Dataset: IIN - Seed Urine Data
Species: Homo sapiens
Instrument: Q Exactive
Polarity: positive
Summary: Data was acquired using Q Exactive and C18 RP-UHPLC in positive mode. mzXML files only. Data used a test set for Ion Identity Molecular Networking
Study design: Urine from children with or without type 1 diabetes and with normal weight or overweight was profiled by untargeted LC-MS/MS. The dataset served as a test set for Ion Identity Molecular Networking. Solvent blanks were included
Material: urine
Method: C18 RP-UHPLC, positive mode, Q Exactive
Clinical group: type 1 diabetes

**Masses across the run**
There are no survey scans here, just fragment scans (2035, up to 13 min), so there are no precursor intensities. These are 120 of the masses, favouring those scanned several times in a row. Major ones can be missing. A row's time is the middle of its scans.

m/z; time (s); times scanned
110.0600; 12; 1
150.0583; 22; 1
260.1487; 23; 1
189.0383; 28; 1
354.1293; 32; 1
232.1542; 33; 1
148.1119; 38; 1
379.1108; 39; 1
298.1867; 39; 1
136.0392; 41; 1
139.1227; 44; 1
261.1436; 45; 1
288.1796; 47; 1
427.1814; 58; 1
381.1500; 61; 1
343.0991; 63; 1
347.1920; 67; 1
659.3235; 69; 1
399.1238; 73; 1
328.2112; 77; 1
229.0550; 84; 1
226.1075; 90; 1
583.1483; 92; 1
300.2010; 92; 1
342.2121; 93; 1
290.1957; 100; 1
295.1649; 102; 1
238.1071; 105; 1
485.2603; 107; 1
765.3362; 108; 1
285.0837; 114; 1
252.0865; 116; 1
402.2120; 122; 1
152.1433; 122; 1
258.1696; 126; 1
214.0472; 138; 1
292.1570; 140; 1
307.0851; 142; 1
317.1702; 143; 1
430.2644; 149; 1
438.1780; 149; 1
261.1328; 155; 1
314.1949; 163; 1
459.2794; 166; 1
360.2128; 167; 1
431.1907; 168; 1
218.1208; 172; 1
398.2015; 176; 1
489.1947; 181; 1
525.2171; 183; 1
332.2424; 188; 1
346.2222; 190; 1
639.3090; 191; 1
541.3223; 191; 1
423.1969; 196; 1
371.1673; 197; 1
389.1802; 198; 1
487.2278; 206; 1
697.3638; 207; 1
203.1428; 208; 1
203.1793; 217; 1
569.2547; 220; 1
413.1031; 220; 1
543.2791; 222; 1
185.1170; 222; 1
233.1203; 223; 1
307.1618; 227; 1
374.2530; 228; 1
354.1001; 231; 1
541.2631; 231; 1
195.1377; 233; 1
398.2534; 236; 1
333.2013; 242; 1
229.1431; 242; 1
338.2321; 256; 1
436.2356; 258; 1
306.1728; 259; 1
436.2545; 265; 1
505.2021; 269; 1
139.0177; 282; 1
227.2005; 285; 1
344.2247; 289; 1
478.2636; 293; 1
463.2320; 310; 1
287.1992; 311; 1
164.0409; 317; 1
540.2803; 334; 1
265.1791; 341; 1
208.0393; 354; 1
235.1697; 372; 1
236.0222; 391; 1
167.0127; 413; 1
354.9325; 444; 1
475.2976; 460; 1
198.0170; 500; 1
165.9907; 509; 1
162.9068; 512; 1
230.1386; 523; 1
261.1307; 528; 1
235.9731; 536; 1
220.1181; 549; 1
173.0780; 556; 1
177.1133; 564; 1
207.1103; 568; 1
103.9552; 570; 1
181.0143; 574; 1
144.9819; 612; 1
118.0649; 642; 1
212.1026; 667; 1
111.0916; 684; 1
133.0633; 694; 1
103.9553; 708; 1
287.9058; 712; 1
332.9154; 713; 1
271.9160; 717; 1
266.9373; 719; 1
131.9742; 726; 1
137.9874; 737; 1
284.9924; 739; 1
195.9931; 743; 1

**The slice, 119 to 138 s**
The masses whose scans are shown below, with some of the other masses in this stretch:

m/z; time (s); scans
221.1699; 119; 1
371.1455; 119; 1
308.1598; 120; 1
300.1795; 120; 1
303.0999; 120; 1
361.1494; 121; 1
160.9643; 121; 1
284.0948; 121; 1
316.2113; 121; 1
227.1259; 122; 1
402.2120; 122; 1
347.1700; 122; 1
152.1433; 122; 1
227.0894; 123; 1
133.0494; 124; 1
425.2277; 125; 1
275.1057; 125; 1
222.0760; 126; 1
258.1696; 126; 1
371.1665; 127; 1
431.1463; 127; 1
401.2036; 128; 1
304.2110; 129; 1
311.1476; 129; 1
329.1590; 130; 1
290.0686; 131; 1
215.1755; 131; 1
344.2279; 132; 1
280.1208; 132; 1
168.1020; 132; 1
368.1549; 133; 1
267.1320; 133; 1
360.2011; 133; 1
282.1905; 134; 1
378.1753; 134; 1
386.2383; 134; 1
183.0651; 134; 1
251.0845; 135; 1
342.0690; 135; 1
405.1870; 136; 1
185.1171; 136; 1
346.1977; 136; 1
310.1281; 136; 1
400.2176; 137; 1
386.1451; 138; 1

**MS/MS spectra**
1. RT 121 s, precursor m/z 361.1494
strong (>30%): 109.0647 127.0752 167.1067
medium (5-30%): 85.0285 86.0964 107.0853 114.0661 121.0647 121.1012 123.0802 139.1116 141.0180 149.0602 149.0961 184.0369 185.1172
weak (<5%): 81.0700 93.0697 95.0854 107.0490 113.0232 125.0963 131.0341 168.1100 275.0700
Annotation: Likely formula C16H24O9 ([M+H]+, ion C16H25O9+). (p = 0.90).
Peak assignments: 85.0285 C4H5O2+; 93.0697 C7H9+; 107.0853 C8H11+; 109.0647 C7H9O+; 121.0647 C8H9O+; 121.1012 C9H13+; 123.0802 C8H11O+; 127.0752 C7H11O2+; 139.1116 C9H15O+; 141.0180 C6H5O4+; 149.0602 C9H9O2+; 149.0961 C10H13O+; 167.1067 C10H15O2+; 185.1172 C10H17O3+

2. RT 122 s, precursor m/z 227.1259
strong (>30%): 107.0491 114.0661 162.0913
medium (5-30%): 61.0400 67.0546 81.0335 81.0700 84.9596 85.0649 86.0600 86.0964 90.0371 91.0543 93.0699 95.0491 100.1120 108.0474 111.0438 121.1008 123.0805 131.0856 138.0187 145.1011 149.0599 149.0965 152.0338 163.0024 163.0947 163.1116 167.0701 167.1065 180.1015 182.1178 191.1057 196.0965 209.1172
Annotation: The ion at 114.0661 would be the monomer if this is a proton-bound dimer. Precursor loses 2 H2O to 191.1057. Small ions: 163.1116 C11H15O+, 123.0805 C8H11O+, 121.1008 C9H13+, 114.0661 C4H8N3O+, 111.0438 C6H7O2+, 107.0491 C7H7O+, 95.0491 C6H7O+, 93.0699 C7H9+, 91.0543 C7H7+, 86.0964 C5H12N+, 85.0649 C5H9O+, 81.0335 C5H5O+. Commonly read as 91.0543 (benzyl or tropylium), 86.0964 (leucine or isoleucine immonium), though other structures fit.

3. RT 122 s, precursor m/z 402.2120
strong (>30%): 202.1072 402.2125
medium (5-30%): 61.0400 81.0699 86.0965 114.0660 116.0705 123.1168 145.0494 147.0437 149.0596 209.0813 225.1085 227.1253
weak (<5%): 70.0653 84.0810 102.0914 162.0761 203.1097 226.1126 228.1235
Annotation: Likely formula C19H31NO8 ([M+H]+, ion C19H32NO8+). (p = 0.93). Class: Carboxylic acids and derivatives.
Possible structures for C19H31NO8 [M+H]+ (probability): CC1(C)CC(OC(=O)CCC(=O)O)CC(C)(C)N1CCOC(=O)CCC(=O)O (in silico) (22%); other (78%)
Peak assignments: 70.0653 C4H8N+; 81.0699 C6H9+; 86.0965 C5H12N+; 116.0705 C5H10NO2+; 123.1168 C9H15+; 145.0494 C6H9O4+; 147.0437 C9H7O2+; 149.0596 C9H9O2+; 162.0761 C6H12NO4+; 202.1072 C9H16NO4+; 209.0813 C11H13O4+; 402.2125 precursor

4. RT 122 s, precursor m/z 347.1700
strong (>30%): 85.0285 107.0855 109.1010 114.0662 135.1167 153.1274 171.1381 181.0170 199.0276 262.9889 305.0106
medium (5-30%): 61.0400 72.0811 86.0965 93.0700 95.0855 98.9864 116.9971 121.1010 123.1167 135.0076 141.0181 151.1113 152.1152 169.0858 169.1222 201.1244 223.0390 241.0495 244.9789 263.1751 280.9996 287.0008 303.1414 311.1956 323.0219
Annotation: Precursor loses C6H8O6 to 171.1381. Small ions: 171.1381 C10H19O2+, 169.1222 C10H17O2+, 153.1274 C10H17O+, 151.1113 C10H15O+, 141.0181 C6H5O4+, 135.1167 C10H15+, 123.1167 C9H15+, 121.1010 C9H13+, 114.0662 C4H8N3O+, 109.1010 C8H13+, 107.0855 C8H11+, 95.0855 C7H11+, 93.0700 C7H9+, 86.0965 C5H12N+, 85.0285 C4H5O2+, 72.0811 C4H10N+. Commonly read as 86.0965 (leucine or isoleucine immonium), though other structures fit.

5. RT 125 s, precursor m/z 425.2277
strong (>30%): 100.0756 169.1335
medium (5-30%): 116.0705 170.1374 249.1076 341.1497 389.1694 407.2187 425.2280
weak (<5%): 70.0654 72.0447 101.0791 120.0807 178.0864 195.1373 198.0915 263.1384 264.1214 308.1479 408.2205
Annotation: Ion C21H33N2O7+; neutral C21H32N2O7, RDBE 7; structure open.
Peak assignments: 100.0756 C5H10NO+; 116.0705 C5H10NO2+; 169.1335 C9H17N2O+; 249.1076 C9H17N2O6+; 341.1497 C19H21N2O4+; 407.2187 C21H31N2O6+ (loss of H2O); 425.2280 precursor

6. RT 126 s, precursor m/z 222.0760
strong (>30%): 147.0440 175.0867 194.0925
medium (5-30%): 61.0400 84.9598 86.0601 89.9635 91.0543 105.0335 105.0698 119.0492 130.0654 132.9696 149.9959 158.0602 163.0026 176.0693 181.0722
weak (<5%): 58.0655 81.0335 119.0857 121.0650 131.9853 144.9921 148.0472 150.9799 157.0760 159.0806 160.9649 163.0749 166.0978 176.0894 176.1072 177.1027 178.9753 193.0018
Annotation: Likely formula C11H11NO4 ([M+H]+, ion C11H12NO4+). (p = 0.93).
Peak assignments: 86.0601 C4H8NO+; 91.0543 C7H7+; 105.0335 C7H5O+; 105.0698 C8H9+; 119.0492 C8H7O+; 119.0857 C9H11+; 130.0654 C9H8N+ (loss of C2H4O4); 147.0440 C9H7O2+ (loss of C2H5NO2); 158.0602 C10H8NO+ (loss of CH2O2 + H2O)

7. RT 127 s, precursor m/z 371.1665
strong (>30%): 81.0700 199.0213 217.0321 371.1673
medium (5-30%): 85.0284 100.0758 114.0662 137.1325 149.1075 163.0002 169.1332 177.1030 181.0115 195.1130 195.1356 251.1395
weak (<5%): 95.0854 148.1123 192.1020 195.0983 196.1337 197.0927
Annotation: Likely formula C16H28O8 ([M+Na]+, ion C16H28NaO8+). (p = 0.93).
Peak assignments: 81.0700 C6H9+; 85.0284 C4H5O2+; 137.1325 C10H17+; 181.0115 C6H6NaO5+; 195.0983 C9H16NaO3+; 195.1356 C10H20NaO2+; 199.0213 C6H8NaO6+; 217.0321 C6H10NaO7+; 371.1673 precursor

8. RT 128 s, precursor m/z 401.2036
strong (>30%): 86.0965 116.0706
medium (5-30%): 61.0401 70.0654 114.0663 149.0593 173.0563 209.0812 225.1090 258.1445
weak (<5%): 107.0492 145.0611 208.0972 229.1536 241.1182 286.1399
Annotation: Likely formula C17H28N4O7 ([M+H]+, ion C17H29N4O7+). (p = 0.85).
Peak assignments: 70.0654 C4H8N+; 86.0965 C5H12N+; 114.0663 C4H8N3O+; 116.0706 C5H10NO2+; 149.0593 C9H9O2+; 173.0563 C6H9N2O4+; 258.1445 C11H20N3O4+

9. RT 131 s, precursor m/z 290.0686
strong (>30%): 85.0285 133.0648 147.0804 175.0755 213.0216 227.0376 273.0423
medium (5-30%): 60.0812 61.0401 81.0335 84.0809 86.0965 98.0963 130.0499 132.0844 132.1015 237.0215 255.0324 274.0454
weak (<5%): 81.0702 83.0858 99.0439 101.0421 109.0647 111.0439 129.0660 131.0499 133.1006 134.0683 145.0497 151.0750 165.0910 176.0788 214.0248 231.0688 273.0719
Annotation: Tentatively 5-(Hydroxyphenyl)-gamma-valerolactone-O-sulphate, O=C1CCC(Cc2cccc(OS(=O)(=O)O)c2)O1 or a related isomer (C11H12O6S, [M+NH4]+). (p = 0.50).
Possible structures for C11H12O6S [M+NH4]+ (probability): 5-(Hydroxyphenyl)-gamma-valerolactone-O-sulphate, O=C1CCC(Cc2cccc(OS(=O)(=O)O)c2)O1 (16%); 5-(4'-Hydroxyphenyl)-gamma-valerolactone 4'-sulfate, O=C1CCC(Cc2ccc(OS(=O)(=O)O)cc2)O1 (6%); other (78%)
Peak assignments: 81.0335 C5H5O+; 85.0285 C4H5O2+; 133.0648 C9H9O+; 147.0804 C10H11O+; 213.0216 C9H9O4S+ (loss of C2H7NO2); 227.0376 C10H11O4S+ (loss of CH5NO2); 237.0215 C11H9O4S+ (loss of 2 H2O + NH3); 255.0324 C11H11O5S+ (loss of H2O + NH3); 273.0423 C11H13O6S+ (loss of NH3)

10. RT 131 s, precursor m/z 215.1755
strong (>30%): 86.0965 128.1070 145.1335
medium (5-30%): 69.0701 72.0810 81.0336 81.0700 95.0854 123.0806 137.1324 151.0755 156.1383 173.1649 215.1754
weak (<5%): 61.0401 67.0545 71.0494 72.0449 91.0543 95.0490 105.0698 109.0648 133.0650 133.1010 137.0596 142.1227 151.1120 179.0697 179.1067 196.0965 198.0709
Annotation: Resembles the [M+H]+ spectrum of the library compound (CCC(=O)NCCCCCNC(C)=O, m/z 201.1598); the precursor differs by +CH2. So [M+H]+ of C11H22N2O2. The formula is firmer than the structure.
Peak assignments: 69.0701 C5H9+; 71.0494 C4H7O+; 72.0449 C3H6NO+; 72.0810 C4H10N+; 86.0965 C5H12N+; 95.0490 C6H7O+; 109.0648 C7H9O+; 128.1070 C7H14NO+ (loss of C4H9NO); 142.1227 C8H16NO+ (loss of C3H7NO); 145.1335 C7H17N2O+ (loss of C4H6O); 156.1383 C9H18NO+ (loss of C2H5NO); 173.1649 C9H21N2O+ (loss of C2H2O); 215.1754 precursor

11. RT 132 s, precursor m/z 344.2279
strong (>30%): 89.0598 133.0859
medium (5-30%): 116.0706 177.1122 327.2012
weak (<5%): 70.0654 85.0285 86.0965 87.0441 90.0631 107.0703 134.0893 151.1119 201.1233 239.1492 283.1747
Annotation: Best structure, with high confidence: heptaethylene glycol, OCCOCCOCCOCCOCCOCCOCCO (C14H30O8, [M+NH4]+). (p = 0.95). Class: Organooxygen compounds.
Possible structures for C14H30O8 [M+NH4]+ (probability): heptaethylene glycol, OCCOCCOCCOCCOCCOCCOCCO (95%); other (5%)
Peak assignments: 89.0598 C4H9O2+ (*CCOCCO); 133.0859 C6H13O3+ (*CCOCCOCCO); 177.1122 C8H17O4+ (*CCOCCOCCOCCO); 327.2012 C14H31O8+ (loss of NH3)

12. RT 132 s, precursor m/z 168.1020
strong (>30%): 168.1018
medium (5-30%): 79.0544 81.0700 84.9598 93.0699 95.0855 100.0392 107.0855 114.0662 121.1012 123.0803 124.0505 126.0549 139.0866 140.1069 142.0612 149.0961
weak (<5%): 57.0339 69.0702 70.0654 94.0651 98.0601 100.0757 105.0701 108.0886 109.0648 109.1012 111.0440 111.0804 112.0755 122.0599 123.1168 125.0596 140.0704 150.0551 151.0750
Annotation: Ion formula C9H14NO2+; adduct and structure open. (p = 0.90).
Peak assignments: 57.0339 C3H5O+; 69.0702 C5H9+ (loss of C4H5NO2); 70.0654 C4H8N+ (loss of C5H6O2); 79.0544 C6H7+ (loss of C3H7NO2); 81.0700 C6H9+ (loss of C3H5NO2); 93.0699 C7H9+ (loss of C2H5NO2); 94.0651 C6H8N+ (loss of C3H6O2); 95.0855 C7H11+ (loss of C2H3NO2); 98.0601 C5H8NO+ (loss of C4H6O); 100.0392 C4H6NO2+ (loss of C5H8); 100.0757 C5H10NO+ (loss of C4H4O); 105.0701 C8H9+ (loss of CH5NO2); 107.0855 C8H11+ (loss of CH3NO2); 109.0648 C7H9O+ (loss of C2H5NO); 109.1012 C8H13+ (loss of CHNO2); 111.0440 C6H7O2+ (loss of C3H7N); 111.0804 C7H11O+ (loss of C2H3NO); 112.0755 C6H10NO+ (loss of C3H4O); 122.0599 C7H8NO+ (loss of C2H6O); 123.0803 C8H11O+ (loss of CH3NO); 125.0596 C7H9O2+ (loss of C2H5N); 126.0549 C6H8NO2+ (loss of C3H6); 140.0704 C7H10NO2+ (loss of C2H4); 140.1069 C8H14NO+ (loss of CO); 151.0750 C9H11O2+ (loss of NH3); 168.1018 precursor

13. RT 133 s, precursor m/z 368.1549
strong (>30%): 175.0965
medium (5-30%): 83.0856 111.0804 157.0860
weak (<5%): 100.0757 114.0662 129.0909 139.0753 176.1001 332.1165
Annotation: Likely formula C14H22O10 ([M+NH4]+, ion C14H26NO10+). (p = 0.99).
Possible structures for C14H22O10 [M+NH4]+ (probability): O=C(O)CCCCCCC(=O)OC1OC(C(=O)O)C(O)C(O)C1O (in silico) (16%); other (84%)
Peak assignments: 83.0856 C6H11+; 111.0804 C7H11O+; 157.0860 C8H13O3+; 175.0965 C8H15O4+

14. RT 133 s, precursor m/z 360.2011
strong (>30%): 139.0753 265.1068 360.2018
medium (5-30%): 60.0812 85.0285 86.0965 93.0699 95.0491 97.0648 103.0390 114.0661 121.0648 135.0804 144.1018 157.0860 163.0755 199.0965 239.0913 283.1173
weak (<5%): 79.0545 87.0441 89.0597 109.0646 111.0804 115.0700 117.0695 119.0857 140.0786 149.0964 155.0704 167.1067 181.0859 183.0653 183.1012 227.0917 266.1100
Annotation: Likely formula C17H29NO7 ([M+H]+, ion C17H30NO7+). (p = 0.93). Class: Fatty Acyls.
Peak assignments: 60.0812 C3H10N+; 79.0545 C6H7+; 85.0285 C4H5O2+; 86.0965 C5H12N+; 89.0597 C4H9O2+; 93.0699 C7H9+; 95.0491 C6H7O+; 97.0648 C6H9O+; 103.0390 C4H7O3+; 111.0804 C7H11O+; 121.0648 C8H9O+; 135.0804 C9H11O+; 139.0753 C8H11O2+; 144.1018 C7H14NO2+; 157.0860 C8H13O3+; 163.0755 C10H11O2+; 167.1067 C10H15O2+; 181.0859 C10H13O3+; 183.1012 C10H15O3+; 199.0965 C10H15O4+; 227.0917 C11H15O5+; 265.1068 C14H17O5+; 283.1173 C14H19O6+; 360.2018 precursor

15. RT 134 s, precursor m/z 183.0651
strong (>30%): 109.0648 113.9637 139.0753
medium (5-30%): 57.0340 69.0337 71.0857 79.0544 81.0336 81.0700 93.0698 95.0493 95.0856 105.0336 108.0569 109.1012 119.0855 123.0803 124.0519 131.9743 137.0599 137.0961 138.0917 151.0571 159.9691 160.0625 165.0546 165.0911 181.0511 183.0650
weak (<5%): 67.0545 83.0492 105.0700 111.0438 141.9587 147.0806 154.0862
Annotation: Likely formula C9H10O4 ([M+H]+, ion C9H11O4+). (p = 0.97).
Possible structures for C9H10O4 [M+H]+ (probability): Veratric acid, COc1ccc(C(=O)O)cc1OC (48%); other (52%)
Peak assignments: 57.0340 C3H5O+; 67.0545 C5H7+; 69.0337 C4H5O+; 79.0544 C6H7+; 81.0336 C5H5O+; 81.0700 C6H9+; 83.0492 C5H7O+; 93.0698 C7H9+ (loss of C2H2O4); 95.0493 C6H7O+ (loss of C3H4O3); 95.0856 C7H11+ (loss of C2O4); 105.0336 C7H5O+ (loss of C2H6O3); 105.0700 C8H9+ (loss of CH2O4); 109.0648 C7H9O+ (loss of C2H2O3); 111.0438 C6H7O2+ (loss of C3H4O2); 124.0519 C7H8O2+•; 137.0599 C8H9O2+ (loss of CH2O2); 139.0753 C8H11O2+ (loss of CO2); 165.0546 C9H9O3+ (loss of H2O); 183.0650 precursor

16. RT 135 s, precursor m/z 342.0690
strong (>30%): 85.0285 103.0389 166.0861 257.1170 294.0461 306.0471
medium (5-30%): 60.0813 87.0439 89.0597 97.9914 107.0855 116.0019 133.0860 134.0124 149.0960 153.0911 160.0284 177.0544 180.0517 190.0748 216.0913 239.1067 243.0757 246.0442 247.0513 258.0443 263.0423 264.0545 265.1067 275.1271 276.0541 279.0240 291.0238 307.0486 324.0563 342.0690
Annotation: Reads as calcium adduct ion (CaC13H20NO5S+). (p = 0.55)

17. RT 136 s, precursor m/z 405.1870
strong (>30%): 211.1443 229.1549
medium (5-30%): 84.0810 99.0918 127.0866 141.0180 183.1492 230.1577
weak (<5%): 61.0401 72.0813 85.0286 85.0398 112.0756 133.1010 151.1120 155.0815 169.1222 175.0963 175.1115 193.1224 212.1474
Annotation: Precursor loses C6H8O6 to 229.1549. Small ions: 141.0180 C6H5O4+, 127.0866 C6H11N2O+, 99.0918 C5H11N2+, 84.0810 C5H10N+. Ranked ion formulas (unconfirmed): C17H29N2O9+ 0.21; C18H33N2O4S2+ 0.17.

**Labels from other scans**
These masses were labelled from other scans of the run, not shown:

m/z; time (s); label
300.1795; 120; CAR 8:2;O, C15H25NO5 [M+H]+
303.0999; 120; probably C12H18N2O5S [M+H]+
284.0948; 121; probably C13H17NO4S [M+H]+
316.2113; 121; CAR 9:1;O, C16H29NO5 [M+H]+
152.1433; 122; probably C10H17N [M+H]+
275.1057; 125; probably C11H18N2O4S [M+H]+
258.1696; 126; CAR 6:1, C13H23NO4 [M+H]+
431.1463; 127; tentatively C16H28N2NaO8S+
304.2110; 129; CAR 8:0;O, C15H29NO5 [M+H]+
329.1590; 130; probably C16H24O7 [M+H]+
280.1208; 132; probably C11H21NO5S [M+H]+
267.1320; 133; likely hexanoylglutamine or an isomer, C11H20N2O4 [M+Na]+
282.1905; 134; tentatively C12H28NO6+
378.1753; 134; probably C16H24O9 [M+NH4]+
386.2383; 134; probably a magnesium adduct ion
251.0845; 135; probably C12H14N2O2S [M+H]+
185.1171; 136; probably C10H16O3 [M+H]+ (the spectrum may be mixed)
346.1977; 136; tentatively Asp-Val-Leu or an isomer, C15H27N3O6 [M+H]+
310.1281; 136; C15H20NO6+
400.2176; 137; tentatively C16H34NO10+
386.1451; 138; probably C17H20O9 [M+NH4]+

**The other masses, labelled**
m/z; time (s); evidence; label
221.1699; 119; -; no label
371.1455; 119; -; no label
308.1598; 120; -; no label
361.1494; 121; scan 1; probably C16H24O9 [M+H]+
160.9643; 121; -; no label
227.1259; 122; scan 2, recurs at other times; no label (perhaps background, or a peak's tail)
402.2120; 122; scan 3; probably C19H31NO8 [M+H]+
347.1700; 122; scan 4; no label
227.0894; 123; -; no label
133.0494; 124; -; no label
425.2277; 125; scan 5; C21H33N2O7+
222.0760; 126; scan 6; probably C11H11NO4 [M+H]+
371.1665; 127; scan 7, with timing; probably C16H28O8 [M+Na]+, though it may just be [M+2Na-H]+ of the molecule that gives 344.2279 (heptaethylene glycol), usually a lab contaminant
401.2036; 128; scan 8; probably C17H28N4O7 [M+H]+
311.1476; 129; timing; probably [M+H-H2O]+ of the molecule that gives 329.1590 (C16H24O7)
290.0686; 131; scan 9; tentatively 5-(Hydroxyphenyl)-gamma-valerolactone-O-sulphate or an isomer, C11H12O6S [M+NH4]+
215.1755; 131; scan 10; probably C11H22N2O2 [M+H]+
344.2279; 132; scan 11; heptaethylene glycol, C14H30O8 [M+NH4]+, usually a lab contaminant
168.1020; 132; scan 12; C9H14NO2+
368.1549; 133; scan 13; probably C14H22O10 [M+NH4]+
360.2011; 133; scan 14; probably C17H29NO7 [M+H]+
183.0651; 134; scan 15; probably C9H10O4 [M+H]+
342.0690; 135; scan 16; probably a calcium adduct ion
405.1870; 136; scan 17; no label

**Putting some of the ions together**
- At 130 s, 2 masses probably come from one molecule, C16H24O7: 329.1590 [M+H]+ and 311.1476 [M+H-H2O]+.